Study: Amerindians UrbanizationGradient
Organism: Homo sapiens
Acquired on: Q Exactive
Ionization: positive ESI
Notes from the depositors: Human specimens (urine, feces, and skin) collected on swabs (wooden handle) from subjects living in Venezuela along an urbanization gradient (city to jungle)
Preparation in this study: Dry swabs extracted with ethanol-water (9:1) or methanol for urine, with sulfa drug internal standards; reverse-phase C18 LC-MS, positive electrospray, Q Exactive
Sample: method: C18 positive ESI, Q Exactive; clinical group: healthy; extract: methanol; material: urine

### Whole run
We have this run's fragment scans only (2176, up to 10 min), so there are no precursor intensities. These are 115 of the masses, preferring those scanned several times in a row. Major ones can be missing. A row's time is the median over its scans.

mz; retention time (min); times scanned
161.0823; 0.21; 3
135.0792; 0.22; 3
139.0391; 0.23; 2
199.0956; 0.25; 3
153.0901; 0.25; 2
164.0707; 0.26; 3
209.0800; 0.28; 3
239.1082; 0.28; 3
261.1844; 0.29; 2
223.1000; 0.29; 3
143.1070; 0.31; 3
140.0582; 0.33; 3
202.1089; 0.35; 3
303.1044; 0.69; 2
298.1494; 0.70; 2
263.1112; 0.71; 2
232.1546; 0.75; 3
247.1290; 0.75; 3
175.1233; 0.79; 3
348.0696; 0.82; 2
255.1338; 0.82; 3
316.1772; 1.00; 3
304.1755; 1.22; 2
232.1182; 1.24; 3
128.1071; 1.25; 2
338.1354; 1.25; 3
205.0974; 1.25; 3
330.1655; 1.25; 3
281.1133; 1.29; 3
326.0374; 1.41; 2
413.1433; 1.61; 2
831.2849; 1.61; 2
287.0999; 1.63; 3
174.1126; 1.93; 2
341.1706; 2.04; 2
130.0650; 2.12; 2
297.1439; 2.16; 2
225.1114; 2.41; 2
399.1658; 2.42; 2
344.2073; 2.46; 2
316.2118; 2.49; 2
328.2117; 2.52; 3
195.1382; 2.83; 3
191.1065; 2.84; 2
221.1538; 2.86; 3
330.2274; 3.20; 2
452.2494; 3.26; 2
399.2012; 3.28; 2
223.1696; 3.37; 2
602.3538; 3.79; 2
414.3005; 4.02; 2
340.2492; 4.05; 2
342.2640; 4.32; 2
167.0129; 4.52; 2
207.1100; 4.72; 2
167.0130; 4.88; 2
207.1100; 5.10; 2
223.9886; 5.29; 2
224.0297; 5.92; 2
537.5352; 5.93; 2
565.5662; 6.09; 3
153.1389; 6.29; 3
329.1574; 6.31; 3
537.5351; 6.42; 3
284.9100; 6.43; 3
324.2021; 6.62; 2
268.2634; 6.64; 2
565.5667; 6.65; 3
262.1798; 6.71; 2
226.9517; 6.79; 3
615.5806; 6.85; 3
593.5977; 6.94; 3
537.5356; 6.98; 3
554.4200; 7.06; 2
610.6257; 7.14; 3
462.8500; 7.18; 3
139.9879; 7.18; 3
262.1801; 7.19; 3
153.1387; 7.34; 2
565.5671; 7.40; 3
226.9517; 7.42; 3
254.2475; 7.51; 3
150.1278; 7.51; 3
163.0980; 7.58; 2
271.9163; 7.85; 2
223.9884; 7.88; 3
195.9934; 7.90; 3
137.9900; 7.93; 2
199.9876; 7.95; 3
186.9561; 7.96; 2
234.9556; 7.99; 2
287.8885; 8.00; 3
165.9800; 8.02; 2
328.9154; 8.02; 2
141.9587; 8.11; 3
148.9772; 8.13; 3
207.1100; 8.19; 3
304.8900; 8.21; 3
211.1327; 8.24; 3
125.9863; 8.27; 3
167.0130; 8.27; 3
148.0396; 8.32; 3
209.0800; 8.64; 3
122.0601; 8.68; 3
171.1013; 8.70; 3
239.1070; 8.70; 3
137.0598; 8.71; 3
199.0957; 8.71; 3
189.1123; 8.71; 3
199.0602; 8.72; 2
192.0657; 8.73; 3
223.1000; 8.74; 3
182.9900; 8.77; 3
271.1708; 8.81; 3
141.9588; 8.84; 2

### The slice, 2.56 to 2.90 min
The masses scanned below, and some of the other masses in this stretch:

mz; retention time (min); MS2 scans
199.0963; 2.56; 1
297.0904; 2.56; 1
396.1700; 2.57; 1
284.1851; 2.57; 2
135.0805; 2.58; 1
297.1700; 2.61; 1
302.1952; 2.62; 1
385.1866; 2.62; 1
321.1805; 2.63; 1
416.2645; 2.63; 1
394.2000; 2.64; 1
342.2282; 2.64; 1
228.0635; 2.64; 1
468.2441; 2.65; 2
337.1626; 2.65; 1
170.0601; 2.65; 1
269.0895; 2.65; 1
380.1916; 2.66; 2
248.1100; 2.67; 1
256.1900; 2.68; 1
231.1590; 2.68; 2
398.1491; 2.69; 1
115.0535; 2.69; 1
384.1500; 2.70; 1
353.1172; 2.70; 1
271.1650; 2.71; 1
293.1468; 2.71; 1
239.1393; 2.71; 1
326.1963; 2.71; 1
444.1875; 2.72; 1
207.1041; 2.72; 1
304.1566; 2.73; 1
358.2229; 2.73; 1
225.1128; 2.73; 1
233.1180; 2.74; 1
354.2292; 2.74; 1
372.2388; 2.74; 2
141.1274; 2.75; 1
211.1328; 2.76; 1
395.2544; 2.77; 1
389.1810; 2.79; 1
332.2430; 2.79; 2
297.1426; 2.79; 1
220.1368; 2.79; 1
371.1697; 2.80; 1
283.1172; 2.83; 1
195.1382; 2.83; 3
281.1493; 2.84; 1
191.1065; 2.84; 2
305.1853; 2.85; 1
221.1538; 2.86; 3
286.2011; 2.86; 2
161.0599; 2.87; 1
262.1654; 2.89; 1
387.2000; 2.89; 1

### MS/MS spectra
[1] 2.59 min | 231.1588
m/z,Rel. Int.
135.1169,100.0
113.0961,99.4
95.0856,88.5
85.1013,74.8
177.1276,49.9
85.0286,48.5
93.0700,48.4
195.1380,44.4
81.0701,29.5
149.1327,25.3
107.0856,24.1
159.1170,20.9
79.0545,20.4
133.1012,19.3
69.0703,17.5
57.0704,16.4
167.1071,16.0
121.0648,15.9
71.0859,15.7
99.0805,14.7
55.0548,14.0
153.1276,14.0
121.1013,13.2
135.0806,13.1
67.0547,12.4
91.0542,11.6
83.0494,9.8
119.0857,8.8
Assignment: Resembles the [M+H]+ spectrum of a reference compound (CC(O)CCC(O)CC1CCC(=O)O1, m/z 203.1278); the precursor differs by +C2H4. Formula C12H22O4, [M+H]+. Treat the relationship as a lead only.
Peak assignments: 55.0548 = C4H7+; 57.0704 = C4H9+; 67.0547 = C5H7+; 69.0703 = C5H9+; 79.0545 = C6H7+; 81.0701 = C6H9+; 83.0494 = C5H7O+; 85.0286 = C4H5O2+; 85.1013 = C6H13+; 91.0542 = C7H7+; 93.0700 = C7H9+; 95.0856 = C7H11+; 107.0856 = C8H11+; 113.0961 = C7H13O+; 119.0857 = C9H11+; 121.1013 = C9H13+; 133.1012 = C10H13+; 135.1169 = C10H15+; 149.1327 = C11H17+; 159.1170 = C12H15+; 167.1071 = C10H15O2+; 177.1276 = C12H17O+ (loss of 3 H2O); 195.1380 = C12H19O2+ (loss of 2 H2O)

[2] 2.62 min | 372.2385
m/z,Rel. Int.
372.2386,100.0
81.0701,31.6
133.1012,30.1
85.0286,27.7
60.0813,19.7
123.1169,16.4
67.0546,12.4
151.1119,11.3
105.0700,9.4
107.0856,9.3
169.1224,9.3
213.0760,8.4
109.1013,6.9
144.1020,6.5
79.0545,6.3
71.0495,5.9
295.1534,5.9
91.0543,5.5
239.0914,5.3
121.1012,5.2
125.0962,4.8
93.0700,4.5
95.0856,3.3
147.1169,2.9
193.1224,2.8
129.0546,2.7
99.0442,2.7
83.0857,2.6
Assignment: Lipid: CAR 12:2;O2 (C19H33NO6, [M+H]+).
Peak assignments: 60.0813 = C3H10N+; 67.0546 = C5H7+; 71.0495 = C4H7O+; 79.0545 = C6H7+; 81.0701 = C6H9+; 83.0857 = C6H11+; 85.0286 = C4H5O2+; 91.0543 = C7H7+; 93.0700 = C7H9+; 95.0856 = C7H11+; 99.0442 = C5H7O2+; 105.0700 = C8H9+; 107.0856 = C8H11+; 109.1013 = C8H13+; 121.1012 = C9H13+; 123.1169 = C9H15+; 125.0962 = C8H13O+; 129.0546 = C6H9O3+; 133.1012 = C10H13+; 144.1020 = C7H14NO2+; 147.1169 = C11H15+; 151.1119 = C10H15O+; 169.1224 = C10H17O2+; 193.1224 = C12H17O2+; 213.0760 = C10H13O5+; 295.1534 = C16H23O5+; 372.2386 = C19H34NO6+ precursor

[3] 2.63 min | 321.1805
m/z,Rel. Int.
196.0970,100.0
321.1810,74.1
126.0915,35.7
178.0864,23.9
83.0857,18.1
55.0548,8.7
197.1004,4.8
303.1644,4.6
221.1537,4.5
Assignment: Ion formula probably C17H25N2O4+.
Peak assignments: 55.0548 = C4H7+; 83.0857 = C6H11+; 126.0915 = C7H12NO+; 178.0864 = C10H12NO2+; 196.0970 = C10H14NO3+; 221.1537 = C14H21O2+; 321.1810 = C17H25N2O4+ precursor

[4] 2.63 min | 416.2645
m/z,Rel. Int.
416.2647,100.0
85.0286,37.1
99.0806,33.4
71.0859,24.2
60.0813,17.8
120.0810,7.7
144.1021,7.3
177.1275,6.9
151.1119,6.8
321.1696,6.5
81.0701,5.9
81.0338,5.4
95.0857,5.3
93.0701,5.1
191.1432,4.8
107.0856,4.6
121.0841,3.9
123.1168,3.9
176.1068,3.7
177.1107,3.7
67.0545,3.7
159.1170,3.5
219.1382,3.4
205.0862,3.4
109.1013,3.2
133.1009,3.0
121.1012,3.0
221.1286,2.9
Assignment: A weak lead: CAR 14:2;O3, C21H37NO7, [M+H]+.
Peak assignments: 60.0813 = C3H10N+; 67.0545 = C5H7+; 71.0859 = C5H11+; 81.0338 = C5H5O+; 81.0701 = C6H9+; 85.0286 = C4H5O2+; 93.0701 = C7H9+; 95.0857 = C7H11+; 99.0806 = C6H11O+; 107.0856 = C8H11+; 109.1013 = C8H13+; 120.0810 = C8H10N+; 121.1012 = C9H13+; 123.1168 = C9H15+; 133.1009 = C10H13+; 144.1021 = C7H14NO2+; 151.1119 = C10H15O+; 159.1170 = C12H15+; 176.1068 = C11H14NO+; 177.1275 = C12H17O+; 191.1432 = C13H19O+; 205.0862 = C12H13O3+; 219.1382 = C14H19O2+; 321.1696 = C18H25O5+; 416.2647 = C21H38NO7+ precursor

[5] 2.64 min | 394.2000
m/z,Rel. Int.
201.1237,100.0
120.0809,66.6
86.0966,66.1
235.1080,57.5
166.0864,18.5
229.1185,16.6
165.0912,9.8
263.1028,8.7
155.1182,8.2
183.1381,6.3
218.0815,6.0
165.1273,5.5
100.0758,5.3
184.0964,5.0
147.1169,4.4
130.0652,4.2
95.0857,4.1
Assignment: [M+H]+ of C19H27N3O6; a weak lead is Leu-Phe-Asp, CC(C)CC(N)C(=O)NC(Cc1ccccc1)C(=O)NC(CC(=O)O)C(=O)O or something close to it.
Peak assignments: 86.0966 = C5H12N+; 95.0857 = C7H11+; 100.0758 = C5H10NO+; 120.0809 = C8H10N+; 130.0652 = C9H8N+; 147.1169 = C11H15+; 155.1182 = C8H15N2O+; 165.0912 = C10H13O2+; 165.1273 = C11H17O+; 166.0864 = C9H12NO2+; 183.1381 = C11H19O2+; 184.0964 = C9H14NO3+; 201.1237 = C9H17N2O3+; 218.0815 = C12H12NO3+; 229.1185 = C10H17N2O4+; 235.1080 = C12H15N2O3+; 263.1028 = C13H15N2O4+

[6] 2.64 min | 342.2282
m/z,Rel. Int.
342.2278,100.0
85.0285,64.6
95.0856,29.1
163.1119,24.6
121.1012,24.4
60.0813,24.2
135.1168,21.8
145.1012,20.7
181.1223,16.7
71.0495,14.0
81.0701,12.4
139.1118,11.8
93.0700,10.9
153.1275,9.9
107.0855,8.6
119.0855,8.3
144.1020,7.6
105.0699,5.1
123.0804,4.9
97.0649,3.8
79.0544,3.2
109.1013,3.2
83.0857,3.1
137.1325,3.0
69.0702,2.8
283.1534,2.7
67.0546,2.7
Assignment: Lipid: CAR 11:2;O (C18H31NO5, [M+H]+). The places of the oxygens and of any double bond are not determined.
Peak assignments: 60.0813 = C3H10N+; 67.0546 = C5H7+; 69.0702 = C5H9+; 71.0495 = C4H7O+; 79.0544 = C6H7+; 81.0701 = C6H9+; 83.0857 = C6H11+; 85.0285 = C4H5O2+; 93.0700 = C7H9+; 95.0856 = C7H11+; 97.0649 = C6H9O+; 105.0699 = C8H9+; 107.0855 = C8H11+; 109.1013 = C8H13+; 119.0855 = C9H11+; 121.1012 = C9H13+; 123.0804 = C8H11O+; 135.1168 = C10H15+; 137.1325 = C10H17+; 139.1118 = C9H15O+; 144.1020 = C7H14NO2+; 145.1012 = C11H13+; 153.1275 = C10H17O+; 163.1119 = C11H15O+; 181.1223 = C11H17O2+; 283.1534 = C15H23O5+ (loss of C3H9N); 342.2278 = C18H32NO5+ precursor

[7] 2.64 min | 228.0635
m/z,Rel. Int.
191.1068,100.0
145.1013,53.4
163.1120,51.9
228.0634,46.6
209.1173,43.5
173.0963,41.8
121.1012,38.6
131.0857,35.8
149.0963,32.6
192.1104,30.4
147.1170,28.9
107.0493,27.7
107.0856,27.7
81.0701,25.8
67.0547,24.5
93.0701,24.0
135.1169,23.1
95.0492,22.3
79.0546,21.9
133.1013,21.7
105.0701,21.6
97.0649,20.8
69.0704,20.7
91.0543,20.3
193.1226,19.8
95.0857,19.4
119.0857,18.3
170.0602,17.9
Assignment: Ion formula probably C11H11NNaO3+. Another ion of the same compound would help confirm this. Much of the strong signal is not assigned to this ion.

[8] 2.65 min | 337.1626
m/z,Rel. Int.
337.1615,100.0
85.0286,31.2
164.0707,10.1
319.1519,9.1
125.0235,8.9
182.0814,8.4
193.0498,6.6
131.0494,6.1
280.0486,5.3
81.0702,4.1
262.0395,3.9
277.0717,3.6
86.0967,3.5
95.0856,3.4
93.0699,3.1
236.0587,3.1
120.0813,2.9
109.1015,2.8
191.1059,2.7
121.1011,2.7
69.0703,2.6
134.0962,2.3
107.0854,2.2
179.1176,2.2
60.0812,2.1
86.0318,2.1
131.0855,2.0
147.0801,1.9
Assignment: Neutral losses: H2O to 319.1519. Fragments with one fitting formula: 134.0962 C9H12N+, 131.0855 C10H11+, 125.0235 C6H5O3+, 121.1011 C9H13+, 120.0813 C8H10N+, 109.1015 C8H13+, 107.0854 C8H11+, 95.0856 C7H11+, 93.0699 C7H9+, 86.0967 C5H12N+, 85.0286 C4H5O2+, 81.0702 C6H9+, 69.0703 C5H9+, 60.0812 C3H10N+. No formula scored well. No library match.

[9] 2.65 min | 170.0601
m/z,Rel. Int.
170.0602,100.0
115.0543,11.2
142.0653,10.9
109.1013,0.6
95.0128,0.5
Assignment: Ion formula C11H8NO+; adduct and structure open.
Peak assignments: 115.0543 = C9H7+ (loss of C2HNO); 142.0653 = C10H8N+ (loss of CO); 170.0602 = C11H8NO+ precursor

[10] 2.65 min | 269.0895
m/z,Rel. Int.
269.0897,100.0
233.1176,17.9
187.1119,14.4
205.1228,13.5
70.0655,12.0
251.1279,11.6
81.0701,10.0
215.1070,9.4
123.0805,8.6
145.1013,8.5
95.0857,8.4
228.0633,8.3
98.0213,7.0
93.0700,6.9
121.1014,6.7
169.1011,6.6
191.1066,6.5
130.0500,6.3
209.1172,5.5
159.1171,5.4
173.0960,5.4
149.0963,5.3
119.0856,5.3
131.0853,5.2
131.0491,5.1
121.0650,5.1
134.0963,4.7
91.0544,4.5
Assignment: C13H14N2NaO3+; most likely C13H14N2O3 as [M+Na]+. No structure assigned. A better scan would help confirm this.
Possible structures for C13H14N2O3 [M+Na]+ (probability): Antineoplaston A10, O=C1CCC(NC(=O)Cc2ccccc2)C(=O)N1 (0.19); not listed (0.81)
Peak assignments: 70.0655 = C4H8N+; 81.0701 = C6H9+; 91.0544 = C7H7+; 93.0700 = C7H9+; 95.0857 = C7H11+; 98.0213 = C2H5NNaO2+; 119.0856 = C9H11+; 121.0650 = C8H9O+; 121.1014 = C9H13+; 123.0805 = C8H11O+; 130.0500 = C5H8NO3+; 131.0491 = C9H7O+; 131.0853 = C10H11+; 134.0963 = C9H12N+; 145.1013 = C11H13+; 149.0963 = C10H13O+; 173.0960 = C12H13O+ (loss of CHN2NaO2); 228.0633 = C11H11NNaO3+ (loss of C2H3N); 269.0897 = C13H14N2NaO3+ precursor

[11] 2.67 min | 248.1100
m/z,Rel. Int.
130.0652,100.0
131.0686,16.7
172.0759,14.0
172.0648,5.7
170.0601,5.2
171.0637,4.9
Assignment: Candidate ion formulas, none certain: C14H18NOS+, score 0.59. Top candidate: [M+H]+ of C14H17NOS. Under C14H18NOS+: peaks explained: 172.0759 C11H10NO+, 170.0601 C11H8NO+, 130.0652 C9H8N+. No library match.

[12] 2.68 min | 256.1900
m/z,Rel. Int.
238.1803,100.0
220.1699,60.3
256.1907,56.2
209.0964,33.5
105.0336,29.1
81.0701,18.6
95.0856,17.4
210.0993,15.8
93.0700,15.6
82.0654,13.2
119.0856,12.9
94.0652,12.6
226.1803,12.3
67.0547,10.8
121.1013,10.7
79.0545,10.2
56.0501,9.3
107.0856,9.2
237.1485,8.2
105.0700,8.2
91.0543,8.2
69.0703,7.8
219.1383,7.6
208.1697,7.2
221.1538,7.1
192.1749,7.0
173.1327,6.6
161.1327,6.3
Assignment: Ion formula probably C14H26NO3+.
Peak assignments: 56.0501 = C3H6N+; 67.0547 = C5H7+; 69.0703 = C5H9+; 79.0545 = C6H7+; 81.0701 = C6H9+; 82.0654 = C5H8N+; 91.0543 = C7H7+; 93.0700 = C7H9+; 94.0652 = C6H8N+; 95.0856 = C7H11+; 105.0336 = C7H5O+; 105.0700 = C8H9+; 107.0856 = C8H11+; 119.0856 = C9H11+; 121.1013 = C9H13+; 161.1327 = C12H17+; 173.1327 = C13H17+; 192.1749 = C13H22N+ (loss of CH2O2 + H2O); 208.1697 = C13H22NO+ (loss of CH4O2); 220.1699 = C14H22NO+ (loss of 2 H2O); 221.1538 = C14H21O2+ (loss of H2O + NH3); 226.1803 = C13H24NO2+ (loss of CH2O); 238.1803 = C14H24NO2+ (loss of H2O); 256.1907 = C14H26NO3+ precursor

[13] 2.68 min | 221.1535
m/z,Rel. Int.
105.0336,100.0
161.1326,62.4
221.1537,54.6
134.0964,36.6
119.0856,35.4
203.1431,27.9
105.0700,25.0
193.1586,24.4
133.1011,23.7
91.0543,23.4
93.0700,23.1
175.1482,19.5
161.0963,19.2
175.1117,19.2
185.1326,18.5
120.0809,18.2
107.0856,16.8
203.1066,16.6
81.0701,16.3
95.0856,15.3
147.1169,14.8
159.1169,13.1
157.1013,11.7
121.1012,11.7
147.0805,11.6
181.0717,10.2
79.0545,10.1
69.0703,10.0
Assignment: Neutral losses: H2O to 203.1431, CO to 193.1586, CH2O2 to 175.1482, C2H4O2 to 161.1326. Fragments with one fitting formula: 161.1326 C12H17+, 159.1169 C12H15+, 147.1169 C11H15+, 133.1011 C10H13+, 121.1012 C9H13+, 119.0856 C9H11+, 107.0856 C8H11+, 105.0700 C8H9+, 95.0856 C7H11+, 93.0700 C7H9+, 91.0543 C7H7+, 81.0701 C6H9+, 79.0545 C6H7+, 69.0703 C5H9+. No formula scored well. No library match.

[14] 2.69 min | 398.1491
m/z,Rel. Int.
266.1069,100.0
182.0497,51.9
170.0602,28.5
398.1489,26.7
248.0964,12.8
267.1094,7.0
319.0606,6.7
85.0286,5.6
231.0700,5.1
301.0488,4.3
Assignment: Tentatively 2-Methylthioribosyl-trans-zeatin, CSc1nc(NCC=C(C)CO)c2ncn(C3OC(CO)C(O)C3O)c2n1 (C16H23N5O5S, [M+H]+).
Possible structures for C16H23N5O5S [M+H]+ (probability): 2-Methylthioribosyl-trans-zeatin, CSc1nc(NCC=C(C)CO)c2ncn(C3OC(CO)C(O)C3O)c2n1 (0.67); not listed (0.33)
Peak assignments: 85.0286 = C4H5O2+; 182.0497 = C6H8N5S+; 231.0700 = C11H11N4S+; 266.1069 = C11H16N5OS+; 398.1489 = C16H24N5O5S+ precursor

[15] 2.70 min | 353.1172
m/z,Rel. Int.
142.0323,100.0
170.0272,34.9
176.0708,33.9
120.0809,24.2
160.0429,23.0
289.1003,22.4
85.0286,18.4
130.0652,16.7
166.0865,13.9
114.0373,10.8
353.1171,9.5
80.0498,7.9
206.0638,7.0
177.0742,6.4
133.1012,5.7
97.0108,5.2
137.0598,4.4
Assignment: Ion formula C16H21N2O5S+; adduct and structure open.
Possible structures for C16H22N2O6S [M+H-H2O]+ (probability): O=C(O)CCC(O)NC(CS)C(=O)NC(Cc1ccccc1)C(=O)O (in silico) (0.13); not listed (0.87)
Peak assignments: 80.0498 = C5H6N+; 85.0286 = C4H5O2+; 97.0108 = C5H5S+; 114.0373 = C5H8NS+; 120.0809 = C8H10N+; 130.0652 = C9H8N+; 133.1012 = C10H13+; 137.0598 = C8H9O2+; 142.0323 = C6H8NOS+; 160.0429 = C6H10NO2S+; 166.0865 = C9H12NO2+; 170.0272 = C7H8NO2S+; 176.0708 = C10H10NO2+; 206.0638 = C11H12NOS+; 289.1003 = C15H17N2O2S+ (loss of CH2O2 + H2O); 353.1171 = C16H21N2O5S+ precursor

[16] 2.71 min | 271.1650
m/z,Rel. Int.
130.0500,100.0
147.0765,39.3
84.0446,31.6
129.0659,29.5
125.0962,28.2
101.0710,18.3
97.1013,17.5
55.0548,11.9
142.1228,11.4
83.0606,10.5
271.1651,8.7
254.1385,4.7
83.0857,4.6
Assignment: C13H23N2O4+; most likely C13H22N2O4 as [M+H]+. No structure assigned. Likely class: Carboxylic acids and derivatives.
Peak assignments: 55.0548 = C4H7+; 83.0606 = C4H7N2+; 83.0857 = C6H11+; 84.0446 = C4H6NO+; 97.1013 = C7H13+; 101.0710 = C4H9N2O+; 125.0962 = C8H13O+; 129.0659 = C5H9N2O2+; 130.0500 = C5H8NO3+; 142.1228 = C8H16NO+; 147.0765 = C5H11N2O3+; 254.1385 = C13H20NO4+ (loss of NH3); 271.1651 = C13H23N2O4+ precursor

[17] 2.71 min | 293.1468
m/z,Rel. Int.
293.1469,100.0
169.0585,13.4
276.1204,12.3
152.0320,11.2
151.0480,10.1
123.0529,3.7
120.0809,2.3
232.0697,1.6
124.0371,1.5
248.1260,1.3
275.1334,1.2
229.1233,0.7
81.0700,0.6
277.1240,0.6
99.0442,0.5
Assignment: Appears at about the same time as scan 16, and the two masses fit one molecule, C13H22N2O4, as [M+H]+ there and [M+Na]+ here. A weak lead: FA 8:1 amide of glutamine, C13H22N2O4, [M+Na]+.
Peak assignments: 81.0700 = C6H9+; 99.0442 = C5H7O2+; 120.0809 = C8H10N+; 123.0529 = C4H8N2NaO+; 124.0371 = C4H7NNaO2+; 151.0480 = C5H8N2NaO2+; 152.0320 = C5H7NNaO3+; 169.0585 = C5H10N2NaO3+; 248.1260 = C12H19NNaO3+ (loss of CH3NO); 276.1204 = C13H19NNaO4+ (loss of NH3); 293.1469 = C13H22N2NaO4+ precursor

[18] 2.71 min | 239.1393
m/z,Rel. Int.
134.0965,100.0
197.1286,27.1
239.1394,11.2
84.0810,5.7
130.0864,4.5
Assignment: C12H19N2O3+; most likely C12H18N2O3 as [M+H]+. No structure assigned. Likely class: Carboxylic acids and derivatives.
Possible structures for C12H18N2O3 [M+H]+ (probability): CC(=O)NC(CCCCn1cccc1)C(=O)O (in silico) (0.13); CC(=O)c1cccn1CCCCC(N)C(=O)O (in silico) (0.06); not listed (0.81)
Peak assignments: 84.0810 = C5H10N+; 130.0864 = C6H12NO2+; 134.0965 = C9H12N+; 197.1286 = C10H17N2O2+ (loss of C2H2O); 239.1394 = C12H19N2O3+ precursor

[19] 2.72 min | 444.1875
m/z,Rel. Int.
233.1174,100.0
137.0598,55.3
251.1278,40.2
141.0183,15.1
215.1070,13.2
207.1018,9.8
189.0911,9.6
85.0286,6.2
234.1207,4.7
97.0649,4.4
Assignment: C20H30NO10+; most likely C20H26O10 as [M+NH4]+. No structure assigned. Likely class: Organooxygen compounds.
Possible structures for C20H26O10 [M+NH4]+ (probability): delta-CEHC glucuronide, Cc1cc(OC2OC(C(=O)O)C(O)C(O)C2O)cc2c1OC(C)(CCC(=O)O)CC2 (0.14); not listed (0.86)
Peak assignments: 85.0286 = C4H5O2+; 97.0649 = C6H9O+; 137.0598 = C8H9O2+; 141.0183 = C6H5O4+; 189.0911 = C12H13O2+; 207.1018 = C12H15O3+; 215.1070 = C14H15O2+; 233.1174 = C14H17O3+; 251.1278 = C14H19O4+

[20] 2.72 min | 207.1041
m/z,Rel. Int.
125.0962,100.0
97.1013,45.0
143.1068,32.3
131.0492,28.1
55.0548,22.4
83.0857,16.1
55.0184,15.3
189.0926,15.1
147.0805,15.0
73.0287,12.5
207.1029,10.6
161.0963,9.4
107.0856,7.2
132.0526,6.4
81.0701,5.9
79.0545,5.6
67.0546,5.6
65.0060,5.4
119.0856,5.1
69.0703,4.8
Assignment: C9H19O3S+; most likely C9H18O3S as [M+H]+. No structure assigned.
Possible structures for C9H18O3S [M+H]+ (probability): C[S+]([O-])CCCCCCCC(=O)O (in silico) (0.12); not listed (0.88)
Peak assignments: 55.0184 = C3H3O+; 55.0548 = C4H7+; 65.0060 = CH5OS+; 67.0546 = C5H7+; 69.0703 = C5H9+; 73.0287 = C3H5O2+; 79.0545 = C6H7+; 81.0701 = C6H9+; 83.0857 = C6H11+; 97.1013 = C7H13+; 107.0856 = C8H11+; 119.0856 = C9H11+; 125.0962 = C8H13O+; 143.1068 = C8H15O2+ (loss of CH4OS); 207.1029 = C9H19O3S+ precursor

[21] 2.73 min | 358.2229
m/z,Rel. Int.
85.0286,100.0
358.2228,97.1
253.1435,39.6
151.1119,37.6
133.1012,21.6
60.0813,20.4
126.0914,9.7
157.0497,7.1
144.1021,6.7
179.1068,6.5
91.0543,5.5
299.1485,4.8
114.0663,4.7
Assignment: Lipid: CAR 11:2;O2 (C18H31NO6, [M+H]+).
Peak assignments: 60.0813 = C3H10N+; 85.0286 = C4H5O2+; 91.0543 = C7H7+; 126.0914 = C7H12NO+; 133.1012 = C10H13+; 144.1021 = C7H14NO2+; 151.1119 = C10H15O+; 157.0497 = C7H9O4+; 179.1068 = C11H15O2+; 253.1435 = C14H21O4+; 299.1485 = C15H23O6+ (loss of C3H9N); 358.2228 = C18H32NO6+ precursor

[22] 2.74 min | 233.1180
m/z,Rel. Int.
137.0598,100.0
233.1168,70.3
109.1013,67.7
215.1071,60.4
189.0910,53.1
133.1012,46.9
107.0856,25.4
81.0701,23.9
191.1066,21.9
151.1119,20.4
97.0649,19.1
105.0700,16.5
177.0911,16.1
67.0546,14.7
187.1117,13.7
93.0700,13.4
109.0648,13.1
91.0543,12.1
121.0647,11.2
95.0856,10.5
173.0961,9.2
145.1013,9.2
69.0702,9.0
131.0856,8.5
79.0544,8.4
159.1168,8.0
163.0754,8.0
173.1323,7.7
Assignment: Ion formula C14H17O3+; adduct and structure open.
Peak assignments: 67.0546 = C5H7+; 69.0702 = C5H9+; 79.0544 = C6H7+; 81.0701 = C6H9+; 91.0543 = C7H7+; 93.0700 = C7H9+; 95.0856 = C7H11+; 97.0649 = C6H9O+; 105.0700 = C8H9+; 107.0856 = C8H11+; 109.0648 = C7H9O+; 109.1013 = C8H13+; 121.0647 = C8H9O+; 131.0856 = C10H11+; 133.1012 = C10H13+; 137.0598 = C8H9O2+ (loss of C6H8O); 145.1013 = C11H13+ (loss of C3H4O3); 151.1119 = C10H15O+ (loss of C4H2O2); 159.1168 = C12H15+ (loss of C2H2O3); 163.0754 = C10H11O2+ (loss of C4H6O); 173.0961 = C12H13O+ (loss of C2H4O2); 177.0911 = C11H13O2+ (loss of C3H4O); 187.1117 = C13H15O+ (loss of CH2O2); 189.0910 = C12H13O2+ (loss of C2H4O); 191.1066 = C12H15O2+ (loss of C2H2O); 215.1071 = C14H15O2+ (loss of H2O); 233.1168 = C14H17O3+ precursor

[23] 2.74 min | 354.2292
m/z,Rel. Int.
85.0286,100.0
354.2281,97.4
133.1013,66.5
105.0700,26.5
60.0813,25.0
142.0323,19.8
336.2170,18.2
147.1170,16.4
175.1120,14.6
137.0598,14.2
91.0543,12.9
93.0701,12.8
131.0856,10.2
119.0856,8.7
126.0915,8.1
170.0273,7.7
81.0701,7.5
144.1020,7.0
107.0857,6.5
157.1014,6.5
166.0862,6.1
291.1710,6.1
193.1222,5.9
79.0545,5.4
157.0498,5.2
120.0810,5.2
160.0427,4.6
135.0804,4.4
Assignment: Level 3: CAR 12:3;O | C19H31NO5 | [M+H]+.
Peak assignments: 60.0813 = C3H10N+; 79.0545 = C6H7+; 81.0701 = C6H9+; 85.0286 = C4H5O2+; 91.0543 = C7H7+; 93.0701 = C7H9+; 105.0700 = C8H9+; 107.0857 = C8H11+; 119.0856 = C9H11+; 120.0810 = C8H10N+; 126.0915 = C7H12NO+; 131.0856 = C10H11+; 133.1013 = C10H13+; 135.0804 = C9H11O+; 137.0598 = C8H9O2+; 144.1020 = C7H14NO2+; 147.1170 = C11H15+; 157.0498 = C7H9O4+; 157.1014 = C12H13+; 166.0862 = C9H12NO2+; 175.1120 = C12H15O+; 193.1222 = C12H17O2+; 336.2170 = C19H30NO4+ (loss of H2O); 354.2281 = C19H32NO5+ precursor

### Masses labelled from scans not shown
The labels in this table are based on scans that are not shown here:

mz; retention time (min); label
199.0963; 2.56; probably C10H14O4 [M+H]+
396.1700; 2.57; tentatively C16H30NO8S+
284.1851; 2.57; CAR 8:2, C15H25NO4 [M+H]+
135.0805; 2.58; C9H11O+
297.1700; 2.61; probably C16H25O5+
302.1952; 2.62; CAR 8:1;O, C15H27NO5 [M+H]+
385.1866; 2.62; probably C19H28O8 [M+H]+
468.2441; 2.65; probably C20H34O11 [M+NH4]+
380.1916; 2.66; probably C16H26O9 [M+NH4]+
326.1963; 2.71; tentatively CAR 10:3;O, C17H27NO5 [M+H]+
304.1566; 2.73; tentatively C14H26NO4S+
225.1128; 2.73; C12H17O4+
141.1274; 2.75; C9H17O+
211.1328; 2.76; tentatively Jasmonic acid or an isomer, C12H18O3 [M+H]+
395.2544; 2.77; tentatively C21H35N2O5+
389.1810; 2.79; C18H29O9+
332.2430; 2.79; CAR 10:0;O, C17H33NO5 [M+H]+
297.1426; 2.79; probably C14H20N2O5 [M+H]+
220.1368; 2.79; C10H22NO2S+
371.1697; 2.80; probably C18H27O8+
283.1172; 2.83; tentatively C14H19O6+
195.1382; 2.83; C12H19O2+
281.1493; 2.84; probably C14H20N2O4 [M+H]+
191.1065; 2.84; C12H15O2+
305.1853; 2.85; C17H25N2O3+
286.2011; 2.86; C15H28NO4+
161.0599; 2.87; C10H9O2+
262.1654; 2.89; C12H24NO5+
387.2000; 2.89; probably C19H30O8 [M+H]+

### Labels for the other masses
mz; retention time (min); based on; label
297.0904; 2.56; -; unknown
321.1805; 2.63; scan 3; tentatively C17H25N2O4+
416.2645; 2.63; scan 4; tentatively CAR 14:2;O3, C21H37NO7 [M+H]+
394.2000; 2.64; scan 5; tentatively Leu-Phe-Asp or an isomer, C19H27N3O6 [M+H]+
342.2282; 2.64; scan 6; CAR 11:2;O, C18H31NO5 [M+H]+
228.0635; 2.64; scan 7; tentatively C11H11NNaO3+ (the spectrum may be mixed)
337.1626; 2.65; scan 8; unknown
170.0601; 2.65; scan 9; C11H8NO+
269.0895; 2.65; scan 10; probably C13H14N2O3 [M+Na]+
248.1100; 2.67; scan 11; unknown
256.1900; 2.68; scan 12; tentatively C14H26NO3+
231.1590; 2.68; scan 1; probably C12H22O4 [M+H]+
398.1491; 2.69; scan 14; tentatively 2-Methylthioribosyl-trans-zeatin, C16H23N5O5S [M+H]+
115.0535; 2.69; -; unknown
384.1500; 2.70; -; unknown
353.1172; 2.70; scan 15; C16H21N2O5S+
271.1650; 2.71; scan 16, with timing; probably [M+H]+ of the molecule that gives 293.1468 (tentatively FA 8:1 amide of glutamine)
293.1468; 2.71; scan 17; tentatively FA 8:1 amide of glutamine, C13H22N2O4 [M+Na]+
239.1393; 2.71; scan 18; probably C12H18N2O3 [M+H]+
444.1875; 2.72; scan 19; probably C20H26O10 [M+NH4]+
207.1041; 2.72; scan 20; probably C9H18O3S [M+H]+
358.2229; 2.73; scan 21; CAR 11:2;O2, C18H31NO6 [M+H]+
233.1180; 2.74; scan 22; C14H17O3+
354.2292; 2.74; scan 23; CAR 12:3;O, C19H31NO5 [M+H]+
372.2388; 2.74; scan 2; CAR 12:2;O2, C19H33NO6 [M+H]+
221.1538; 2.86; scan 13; unknown

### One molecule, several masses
- At 2.71 min, 2 masses probably come from one molecule, tentatively FA 8:1 amide of glutamine (C13H22N2O4): 293.1468 [M+Na]+ and 271.1650 [M+H]+.